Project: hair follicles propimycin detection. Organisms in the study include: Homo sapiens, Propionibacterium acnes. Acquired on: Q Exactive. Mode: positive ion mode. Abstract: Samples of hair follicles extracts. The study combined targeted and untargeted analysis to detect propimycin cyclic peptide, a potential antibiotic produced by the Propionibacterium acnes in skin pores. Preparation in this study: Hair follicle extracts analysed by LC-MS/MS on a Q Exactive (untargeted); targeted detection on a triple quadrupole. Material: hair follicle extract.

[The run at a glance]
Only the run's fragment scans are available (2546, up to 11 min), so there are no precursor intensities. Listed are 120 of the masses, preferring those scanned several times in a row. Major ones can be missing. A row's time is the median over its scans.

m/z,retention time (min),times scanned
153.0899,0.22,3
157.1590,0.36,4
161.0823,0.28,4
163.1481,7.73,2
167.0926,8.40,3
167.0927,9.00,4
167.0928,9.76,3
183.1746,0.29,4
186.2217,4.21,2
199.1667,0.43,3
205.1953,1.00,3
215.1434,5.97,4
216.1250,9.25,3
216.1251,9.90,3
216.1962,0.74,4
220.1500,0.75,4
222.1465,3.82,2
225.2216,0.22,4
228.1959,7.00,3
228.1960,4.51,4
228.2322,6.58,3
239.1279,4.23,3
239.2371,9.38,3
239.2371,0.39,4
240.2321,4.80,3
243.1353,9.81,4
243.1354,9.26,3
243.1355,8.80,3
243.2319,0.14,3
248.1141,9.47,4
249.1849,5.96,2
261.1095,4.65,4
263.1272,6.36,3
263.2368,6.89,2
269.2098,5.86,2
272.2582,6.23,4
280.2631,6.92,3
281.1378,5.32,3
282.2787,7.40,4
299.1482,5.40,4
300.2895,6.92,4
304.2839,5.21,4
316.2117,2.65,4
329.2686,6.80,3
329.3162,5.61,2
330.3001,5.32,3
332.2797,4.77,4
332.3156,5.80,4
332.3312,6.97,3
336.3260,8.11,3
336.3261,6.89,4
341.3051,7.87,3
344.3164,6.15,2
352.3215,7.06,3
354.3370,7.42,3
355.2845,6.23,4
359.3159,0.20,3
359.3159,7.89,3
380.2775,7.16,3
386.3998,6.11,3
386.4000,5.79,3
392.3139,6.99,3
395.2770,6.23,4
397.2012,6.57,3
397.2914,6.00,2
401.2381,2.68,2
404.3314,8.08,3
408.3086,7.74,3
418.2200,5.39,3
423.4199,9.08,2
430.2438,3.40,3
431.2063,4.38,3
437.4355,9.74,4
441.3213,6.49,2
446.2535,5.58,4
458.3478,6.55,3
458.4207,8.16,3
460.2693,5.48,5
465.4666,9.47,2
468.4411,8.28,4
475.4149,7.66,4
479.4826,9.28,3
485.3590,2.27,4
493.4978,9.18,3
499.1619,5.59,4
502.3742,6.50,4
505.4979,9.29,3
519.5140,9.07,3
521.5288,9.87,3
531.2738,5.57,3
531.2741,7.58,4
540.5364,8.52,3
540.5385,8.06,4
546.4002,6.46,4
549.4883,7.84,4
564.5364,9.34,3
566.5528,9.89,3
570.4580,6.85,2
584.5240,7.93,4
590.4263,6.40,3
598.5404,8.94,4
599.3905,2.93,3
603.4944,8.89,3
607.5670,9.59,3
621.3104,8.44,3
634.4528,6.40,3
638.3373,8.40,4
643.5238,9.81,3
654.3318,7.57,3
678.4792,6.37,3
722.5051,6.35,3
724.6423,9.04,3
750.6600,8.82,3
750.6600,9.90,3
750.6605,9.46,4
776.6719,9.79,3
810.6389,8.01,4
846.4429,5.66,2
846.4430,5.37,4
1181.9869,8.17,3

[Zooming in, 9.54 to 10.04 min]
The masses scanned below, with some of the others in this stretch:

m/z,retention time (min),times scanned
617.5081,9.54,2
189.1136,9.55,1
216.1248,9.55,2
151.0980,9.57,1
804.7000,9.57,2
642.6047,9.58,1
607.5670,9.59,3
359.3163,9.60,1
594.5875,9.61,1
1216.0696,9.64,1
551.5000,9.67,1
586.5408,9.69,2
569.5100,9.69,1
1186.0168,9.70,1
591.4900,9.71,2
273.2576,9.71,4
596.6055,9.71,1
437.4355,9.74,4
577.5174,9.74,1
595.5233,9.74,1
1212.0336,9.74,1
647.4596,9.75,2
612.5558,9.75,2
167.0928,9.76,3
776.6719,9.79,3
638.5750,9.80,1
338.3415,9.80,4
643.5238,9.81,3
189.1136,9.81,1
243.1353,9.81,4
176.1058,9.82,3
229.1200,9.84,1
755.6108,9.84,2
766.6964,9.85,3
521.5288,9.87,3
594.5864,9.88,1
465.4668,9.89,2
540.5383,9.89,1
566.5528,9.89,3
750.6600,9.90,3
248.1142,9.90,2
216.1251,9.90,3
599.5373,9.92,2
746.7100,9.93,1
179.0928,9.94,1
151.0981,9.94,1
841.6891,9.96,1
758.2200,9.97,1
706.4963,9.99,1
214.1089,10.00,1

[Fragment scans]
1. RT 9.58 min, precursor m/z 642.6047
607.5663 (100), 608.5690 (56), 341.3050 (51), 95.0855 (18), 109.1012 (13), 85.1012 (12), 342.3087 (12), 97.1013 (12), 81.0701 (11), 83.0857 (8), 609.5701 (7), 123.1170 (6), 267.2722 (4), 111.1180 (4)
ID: Level 3: DG 18:0_18:0 | C39H76O5 | [M+NH4]+. Branching and the place of the chain on the backbone are not determined.

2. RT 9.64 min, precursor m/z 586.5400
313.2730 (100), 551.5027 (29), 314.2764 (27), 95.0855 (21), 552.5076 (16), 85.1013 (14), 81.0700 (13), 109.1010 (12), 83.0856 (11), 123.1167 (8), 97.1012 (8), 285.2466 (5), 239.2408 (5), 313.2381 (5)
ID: Fragments are those of a diacylglycerol. Mass fits DG 16:0_16:0, C35H68O5, as [M+NH4]+. The spectrum gives chain length, not branching or attachment site.

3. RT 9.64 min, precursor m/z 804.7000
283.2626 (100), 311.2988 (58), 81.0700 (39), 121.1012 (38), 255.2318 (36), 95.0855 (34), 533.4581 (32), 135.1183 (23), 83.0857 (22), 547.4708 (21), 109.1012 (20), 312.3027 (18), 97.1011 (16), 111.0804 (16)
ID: Best ion formula, uncertain: C48H95NNaO6+. Another ion of the same compound would help confirm this. Confidence 0.80.

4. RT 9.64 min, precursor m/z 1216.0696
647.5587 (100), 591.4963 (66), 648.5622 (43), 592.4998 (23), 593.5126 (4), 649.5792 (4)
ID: Best ion formula, uncertain: C74H144NaO10+. Another ion of the same compound would help confirm this. Much of the strong signal is not assigned to this ion.

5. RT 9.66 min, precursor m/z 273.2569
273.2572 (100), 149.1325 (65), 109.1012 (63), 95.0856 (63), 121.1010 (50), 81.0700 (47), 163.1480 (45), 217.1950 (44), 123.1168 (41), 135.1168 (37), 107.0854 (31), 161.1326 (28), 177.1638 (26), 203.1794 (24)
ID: Peaks explained: 149.1325 C11H17+, 109.1012 C8H13+. Composition C20H33+; not identified further. Confidence 1.00.

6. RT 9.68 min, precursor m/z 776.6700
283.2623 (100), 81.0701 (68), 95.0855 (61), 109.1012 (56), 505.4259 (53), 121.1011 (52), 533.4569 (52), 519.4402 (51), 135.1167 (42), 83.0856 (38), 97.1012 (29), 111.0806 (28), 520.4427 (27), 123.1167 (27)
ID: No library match. No formula scored well. Small ions: 109.1012 C8H13+, 97.1012 C7H13+, 95.0855 C7H11+, 83.0856 C6H11+, 81.0701 C6H9+.

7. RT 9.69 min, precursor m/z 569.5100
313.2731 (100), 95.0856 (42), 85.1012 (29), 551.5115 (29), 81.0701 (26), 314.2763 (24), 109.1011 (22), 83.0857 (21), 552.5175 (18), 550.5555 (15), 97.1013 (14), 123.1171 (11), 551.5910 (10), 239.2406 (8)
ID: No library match. No formula scored well. Small ions: 109.1011 C8H13+, 95.0856 C7H11+, 85.1012 C6H13+, 83.0857 C6H11+, 81.0701 C6H9+.

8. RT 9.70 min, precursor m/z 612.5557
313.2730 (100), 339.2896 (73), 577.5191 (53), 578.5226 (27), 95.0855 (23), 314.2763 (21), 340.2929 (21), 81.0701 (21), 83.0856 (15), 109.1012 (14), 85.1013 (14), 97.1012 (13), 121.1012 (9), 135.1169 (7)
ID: Lipid: DG 16:0_18:1 (C37H70O5, [M+NH4]+). Double-bond positions are not determined.

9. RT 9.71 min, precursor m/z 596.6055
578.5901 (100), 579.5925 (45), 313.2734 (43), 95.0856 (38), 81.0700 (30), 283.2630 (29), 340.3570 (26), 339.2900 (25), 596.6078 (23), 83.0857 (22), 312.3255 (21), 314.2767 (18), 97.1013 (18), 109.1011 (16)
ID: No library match. No formula scored well. Small ions: 109.1011 C8H13+, 97.1013 C7H13+, 95.0856 C7H11+, 83.0857 C6H11+, 81.0700 C6H9+.

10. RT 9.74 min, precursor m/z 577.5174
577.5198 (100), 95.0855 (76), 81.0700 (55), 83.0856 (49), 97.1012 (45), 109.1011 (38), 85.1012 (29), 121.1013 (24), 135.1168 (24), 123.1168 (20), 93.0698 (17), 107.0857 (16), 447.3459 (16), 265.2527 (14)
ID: Elutes with scan 8, and together they fit one molecule, C37H70O5, as [M+NH4]+ there and [M+H-H2O]+ here. So this ion is probably C37H69O4+.

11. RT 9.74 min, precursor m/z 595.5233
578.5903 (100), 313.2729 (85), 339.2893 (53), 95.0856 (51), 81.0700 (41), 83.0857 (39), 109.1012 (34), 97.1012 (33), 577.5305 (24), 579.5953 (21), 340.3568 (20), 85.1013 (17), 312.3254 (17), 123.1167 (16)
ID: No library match. No formula scored well. Small ions: 109.1012 C8H13+, 97.1012 C7H13+, 95.0856 C7H11+, 83.0857 C6H11+, 81.0700 C6H9+.

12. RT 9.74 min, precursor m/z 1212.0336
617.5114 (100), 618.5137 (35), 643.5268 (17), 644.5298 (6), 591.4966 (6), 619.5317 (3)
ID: Appears at about the same time as scan 8, and the two masses fit one molecule, C37H70O5, as [M+NH4]+ there and [2M+Na]+ here. So this ion is probably C74H140NaO10+.

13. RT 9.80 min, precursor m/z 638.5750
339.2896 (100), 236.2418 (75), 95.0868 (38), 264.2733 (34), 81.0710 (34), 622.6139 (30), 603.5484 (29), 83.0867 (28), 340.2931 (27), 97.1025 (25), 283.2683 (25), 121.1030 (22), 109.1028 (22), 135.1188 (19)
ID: Best ion formula, uncertain: C39H76NO5+. This scan alone may not settle the call. Much of the strong signal is not assigned to this ion.

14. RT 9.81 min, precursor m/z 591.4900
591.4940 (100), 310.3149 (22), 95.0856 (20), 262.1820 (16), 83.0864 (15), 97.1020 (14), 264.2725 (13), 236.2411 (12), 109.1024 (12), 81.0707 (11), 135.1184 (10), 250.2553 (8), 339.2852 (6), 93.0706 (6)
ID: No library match. No formula scored well. Small ions: 97.1020 C7H13+, 95.0856 C7H11+, 93.0706 C7H9+, 83.0864 C6H11+, 81.0707 C6H9+.

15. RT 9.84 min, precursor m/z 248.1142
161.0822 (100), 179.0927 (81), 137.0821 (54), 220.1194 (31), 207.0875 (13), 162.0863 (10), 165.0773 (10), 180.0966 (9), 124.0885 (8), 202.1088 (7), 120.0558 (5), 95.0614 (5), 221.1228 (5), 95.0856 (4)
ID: Best ion formula, uncertain: C11H14N5O2+. Confidence 0.61.

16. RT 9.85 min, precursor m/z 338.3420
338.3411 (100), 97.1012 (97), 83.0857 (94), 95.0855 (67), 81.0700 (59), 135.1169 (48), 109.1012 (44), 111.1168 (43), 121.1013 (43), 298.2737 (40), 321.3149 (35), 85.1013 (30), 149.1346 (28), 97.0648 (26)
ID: Likely formula C22H43NO ([M+H]+, ion C22H44NO+). Confidence 0.96.

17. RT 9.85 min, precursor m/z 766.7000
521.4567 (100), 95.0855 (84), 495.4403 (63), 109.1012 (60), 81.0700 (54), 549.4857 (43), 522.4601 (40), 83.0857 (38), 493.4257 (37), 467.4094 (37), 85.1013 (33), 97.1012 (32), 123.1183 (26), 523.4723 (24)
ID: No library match. No formula scored well. Small ions: 109.1012 C8H13+, 95.0855 C7H11+, 85.1013 C6H13+, 83.0857 C6H11+, 81.0700 C6H9+.

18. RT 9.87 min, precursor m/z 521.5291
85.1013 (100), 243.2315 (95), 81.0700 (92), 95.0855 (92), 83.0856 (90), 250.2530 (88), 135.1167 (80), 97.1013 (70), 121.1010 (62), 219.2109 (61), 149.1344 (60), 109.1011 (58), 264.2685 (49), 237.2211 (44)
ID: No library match. Tentative formulas, best first: C35H69O2+ 0.57. Small ions: 97.1013 C7H13+, 95.0855 C7H11+, 85.1013 C6H13+, 83.0856 C6H11+, 81.0700 C6H9+.

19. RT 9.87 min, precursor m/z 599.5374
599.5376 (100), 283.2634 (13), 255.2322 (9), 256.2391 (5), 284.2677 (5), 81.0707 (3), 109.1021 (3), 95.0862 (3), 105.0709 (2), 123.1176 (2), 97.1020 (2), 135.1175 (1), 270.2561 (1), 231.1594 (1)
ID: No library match. Tentative formulas, best first: C40H71O3+ 0.28; C35H71N2O5+ 0.24. Small ions: 109.1021 C8H13+, 97.1020 C7H13+, 95.0862 C7H11+, 81.0707 C6H9+.

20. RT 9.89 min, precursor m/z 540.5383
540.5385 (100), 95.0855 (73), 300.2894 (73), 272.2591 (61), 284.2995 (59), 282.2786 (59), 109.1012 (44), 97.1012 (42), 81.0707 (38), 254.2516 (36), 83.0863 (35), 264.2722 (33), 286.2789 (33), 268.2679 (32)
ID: Best ion formula, uncertain: C34H70NO3+. Confidence 0.81.

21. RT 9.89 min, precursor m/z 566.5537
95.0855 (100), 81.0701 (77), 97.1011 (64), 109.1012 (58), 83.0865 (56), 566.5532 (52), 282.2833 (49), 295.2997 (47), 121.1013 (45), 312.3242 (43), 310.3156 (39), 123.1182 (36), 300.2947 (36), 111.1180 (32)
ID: Composition C36H72NO3+; not identified further. This scan alone may not settle the call. Confidence 0.93.

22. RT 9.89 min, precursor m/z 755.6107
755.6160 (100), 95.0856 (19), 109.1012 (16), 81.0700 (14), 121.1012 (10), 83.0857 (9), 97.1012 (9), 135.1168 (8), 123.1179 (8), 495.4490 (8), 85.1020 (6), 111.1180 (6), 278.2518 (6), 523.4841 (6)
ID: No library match. No formula scored well. Small ions: 109.1012 C8H13+, 97.1012 C7H13+, 95.0856 C7H11+, 83.0857 C6H11+, 81.0700 C6H9+.

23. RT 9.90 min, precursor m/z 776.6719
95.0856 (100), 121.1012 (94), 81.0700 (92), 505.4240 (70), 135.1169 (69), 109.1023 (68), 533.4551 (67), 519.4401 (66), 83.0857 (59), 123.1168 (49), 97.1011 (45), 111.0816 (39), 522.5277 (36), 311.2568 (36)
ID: Best ion formula, uncertain: C46H91NNaO6+. Another ion of the same compound would help confirm this. Confidence 0.64.

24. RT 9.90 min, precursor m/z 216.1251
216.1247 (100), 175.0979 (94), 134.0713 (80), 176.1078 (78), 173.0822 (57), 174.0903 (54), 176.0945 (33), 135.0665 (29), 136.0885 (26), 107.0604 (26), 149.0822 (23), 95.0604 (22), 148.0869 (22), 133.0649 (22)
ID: Best ion formula, uncertain: C11H14N5+. The call may need more than this one scan. Confidence 0.77.

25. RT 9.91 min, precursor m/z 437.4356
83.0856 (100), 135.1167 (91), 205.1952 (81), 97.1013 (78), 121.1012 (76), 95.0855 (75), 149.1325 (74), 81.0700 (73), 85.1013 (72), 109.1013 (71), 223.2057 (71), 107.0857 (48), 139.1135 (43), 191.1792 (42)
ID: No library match. Tentative formulas, best first: C29H57O2+ 0.79. Small ions: 149.1325 C11H17+, 97.1013 C7H13+, 95.0855 C7H11+, 83.0856 C6H11+, 81.0700 C6H9+.

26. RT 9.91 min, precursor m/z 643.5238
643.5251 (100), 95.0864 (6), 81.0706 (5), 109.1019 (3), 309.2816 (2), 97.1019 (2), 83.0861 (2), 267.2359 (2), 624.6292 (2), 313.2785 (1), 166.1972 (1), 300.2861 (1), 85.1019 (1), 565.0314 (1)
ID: Likely formula C39H72O5 ([M+Na]+, ion C39H72NaO5+). This scan alone may not settle the call. Confidence 0.83.

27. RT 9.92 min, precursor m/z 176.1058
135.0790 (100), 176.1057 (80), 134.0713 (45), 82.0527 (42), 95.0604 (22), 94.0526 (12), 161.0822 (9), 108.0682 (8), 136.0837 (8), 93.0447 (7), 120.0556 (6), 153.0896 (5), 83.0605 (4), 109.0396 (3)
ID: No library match. No formula scored well. Small ions: 120.0556 C6H6N3+.

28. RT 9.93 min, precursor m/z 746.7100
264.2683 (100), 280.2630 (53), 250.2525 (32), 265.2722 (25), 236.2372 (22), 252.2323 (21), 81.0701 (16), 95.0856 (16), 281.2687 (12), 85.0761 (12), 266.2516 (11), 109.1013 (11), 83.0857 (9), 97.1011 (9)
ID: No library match. No formula scored well. Small ions: 109.1013 C8H13+, 95.0856 C7H11+, 85.0761 C4H9N2+, 83.0857 C6H11+, 81.0701 C6H9+.

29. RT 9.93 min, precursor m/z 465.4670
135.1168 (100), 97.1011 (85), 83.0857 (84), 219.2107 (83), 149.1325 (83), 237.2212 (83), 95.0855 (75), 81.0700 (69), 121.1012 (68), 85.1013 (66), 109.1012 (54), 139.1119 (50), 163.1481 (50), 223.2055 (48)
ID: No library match. Tentative formulas, best first: C31H61O2+ 0.86. Small ions: 149.1325 C11H17+, 97.1011 C7H13+, 95.0855 C7H11+, 83.0857 C6H11+, 81.0700 C6H9+.

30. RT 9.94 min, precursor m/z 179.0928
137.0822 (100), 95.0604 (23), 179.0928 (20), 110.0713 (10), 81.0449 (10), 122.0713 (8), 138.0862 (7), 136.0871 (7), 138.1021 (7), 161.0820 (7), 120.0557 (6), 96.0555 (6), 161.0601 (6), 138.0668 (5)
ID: Likely formula C8H10N4O ([M+H]+, ion C8H11N4O+). Confidence 0.83.

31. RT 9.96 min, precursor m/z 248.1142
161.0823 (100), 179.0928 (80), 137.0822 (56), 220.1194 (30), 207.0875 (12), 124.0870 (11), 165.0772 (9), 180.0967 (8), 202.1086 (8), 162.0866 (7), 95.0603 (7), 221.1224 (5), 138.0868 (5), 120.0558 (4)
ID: Fragments: 220.1194 C10H14N5O+, 207.0875 C9H11N4O2+, 179.0928 C8H11N4O+, 161.0823 C8H9N4+, 137.0822 C6H9N4+, 124.0870 C6H10N3+. Best ion formula, uncertain: C11H14N5O2+. Confidence 0.61.

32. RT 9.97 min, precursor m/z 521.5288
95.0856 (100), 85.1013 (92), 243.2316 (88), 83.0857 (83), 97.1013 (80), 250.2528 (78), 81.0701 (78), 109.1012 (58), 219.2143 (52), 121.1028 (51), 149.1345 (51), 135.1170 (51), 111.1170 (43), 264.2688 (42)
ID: Assigned ions: 243.2316 C15H31O2+, 97.1013 C7H13+, 95.0856 C7H11+, 85.1013 C6H13+, 83.0857 C6H11+, 81.0701 C6H9+. Best ion formula, uncertain: C35H69O2+. Confidence 0.69.
Chance of each structure for C35H68O2 [M+H]+: CCCCCCCCCCC=CCCCCCCCCOC(=O)CCCCCCCCCCCCCC (in silico): 8%; heptadecyl (E)-octadec-9-enoate, CCCCCCCCC=CCCCCCCCC(=O)OCCCCCCCCCCCCCCCCC: 5%; tridecyl (Z)-docos-13-enoate, CCCCCCCCC=CCCCCCCCCCCCC(=O)OCCCCCCCCCCCCC: 5%; not listed: 82%

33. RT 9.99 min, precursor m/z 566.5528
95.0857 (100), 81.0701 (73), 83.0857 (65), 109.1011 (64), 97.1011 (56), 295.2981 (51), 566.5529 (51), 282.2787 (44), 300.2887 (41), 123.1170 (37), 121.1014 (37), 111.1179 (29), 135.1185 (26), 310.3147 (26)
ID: Best ion formula, uncertain: C36H72NO3+. This scan alone may not settle the call. Confidence 0.82.

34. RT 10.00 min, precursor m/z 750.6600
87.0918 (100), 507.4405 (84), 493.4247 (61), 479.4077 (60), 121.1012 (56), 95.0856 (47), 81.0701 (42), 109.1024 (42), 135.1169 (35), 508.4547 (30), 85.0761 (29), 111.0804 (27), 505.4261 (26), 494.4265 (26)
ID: [M+NH4]+ of TG 43:2, C46H84O6 (rule-based lipid annotation). Sum composition; the individual chains are not resolved.

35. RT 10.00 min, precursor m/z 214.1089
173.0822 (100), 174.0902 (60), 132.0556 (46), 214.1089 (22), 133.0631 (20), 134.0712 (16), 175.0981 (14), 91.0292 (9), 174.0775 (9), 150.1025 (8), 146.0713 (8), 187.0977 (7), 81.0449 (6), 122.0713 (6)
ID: Fragments: 173.0822 C9H9N4+, 132.0556 C7H6N3+. Composition C11H12N5+; not identified further. Confidence 0.96.

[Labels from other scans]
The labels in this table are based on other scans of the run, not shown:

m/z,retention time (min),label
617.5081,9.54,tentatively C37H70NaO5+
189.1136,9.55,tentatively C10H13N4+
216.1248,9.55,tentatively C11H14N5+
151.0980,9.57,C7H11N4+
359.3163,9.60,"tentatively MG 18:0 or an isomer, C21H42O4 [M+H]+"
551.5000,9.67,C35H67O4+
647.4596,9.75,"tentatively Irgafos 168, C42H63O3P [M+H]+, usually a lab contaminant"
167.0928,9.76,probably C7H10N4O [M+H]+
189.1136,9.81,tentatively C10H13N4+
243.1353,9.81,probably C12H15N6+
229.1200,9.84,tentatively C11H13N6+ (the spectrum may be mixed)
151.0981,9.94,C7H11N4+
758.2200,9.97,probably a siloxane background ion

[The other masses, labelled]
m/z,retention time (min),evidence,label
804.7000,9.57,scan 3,tentatively C48H95NNaO6+
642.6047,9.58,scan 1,"DG 18:0_18:0, C39H76O5 [M+NH4]+"
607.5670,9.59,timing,probably [M+H-H2O]+ of the molecule that gives 642.6047 (DG 18:0_18:0)
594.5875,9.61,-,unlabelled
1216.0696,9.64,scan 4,tentatively C74H144NaO10+ (the spectrum may be mixed)
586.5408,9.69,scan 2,"DG 16:0_16:0, C35H68O5 [M+NH4]+"
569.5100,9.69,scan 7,unlabelled
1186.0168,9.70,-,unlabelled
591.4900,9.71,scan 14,unlabelled
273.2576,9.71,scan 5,C20H33+
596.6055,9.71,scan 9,unlabelled
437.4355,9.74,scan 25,unlabelled
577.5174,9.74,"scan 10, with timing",probably [M+H-H2O]+ of the molecule that gives 612.5558 (DG 16:0_18:1)
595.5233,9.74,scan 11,unlabelled
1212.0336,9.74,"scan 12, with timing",probably [2M+Na]+ of the molecule that gives 612.5558 (DG 16:0_18:1)
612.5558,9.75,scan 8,"DG 16:0_18:1, C37H70O5 [M+NH4]+"
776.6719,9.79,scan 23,tentatively C46H91NNaO6+
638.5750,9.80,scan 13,tentatively C39H76NO5+ (the spectrum may be mixed)
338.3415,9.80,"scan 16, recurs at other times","probably C22H43NO [M+H]+ (perhaps background, or a peak's tail)"
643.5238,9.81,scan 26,probably C39H72O5 [M+Na]+
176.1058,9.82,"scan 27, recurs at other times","unlabelled (perhaps background, or a peak's tail)"
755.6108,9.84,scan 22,unlabelled
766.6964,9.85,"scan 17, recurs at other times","unlabelled (perhaps background, or a peak's tail)"
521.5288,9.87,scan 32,tentatively C35H69O2+
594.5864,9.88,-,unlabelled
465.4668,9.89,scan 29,unlabelled
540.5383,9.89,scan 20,tentatively C34H70NO3+
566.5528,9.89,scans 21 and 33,probably C36H72NO3+
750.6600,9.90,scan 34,"TG 43:2, C46H84O6 [M+NH4]+"
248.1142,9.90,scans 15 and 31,tentatively C11H14N5O2+
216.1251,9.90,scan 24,tentatively C11H14N5+
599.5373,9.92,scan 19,unlabelled
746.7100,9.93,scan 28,unlabelled
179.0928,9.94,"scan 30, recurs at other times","probably C8H10N4O [M+H]+ (perhaps background, or a peak's tail)"
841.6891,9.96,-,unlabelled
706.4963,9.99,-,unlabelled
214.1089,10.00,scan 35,C11H12N5+

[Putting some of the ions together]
- At 9.58 min, 2 masses probably come from one molecule, DG 18:0_18:0 (C39H76O5): 642.6047 [M+NH4]+ and 607.5670 [M+H-H2O]+.
- At 9.75 min, 3 masses probably come from one molecule, DG 16:0_18:1 (C37H70O5): 612.5558 [M+NH4]+, 577.5174 [M+H-H2O]+ and 1212.0336 [2M+Na]+.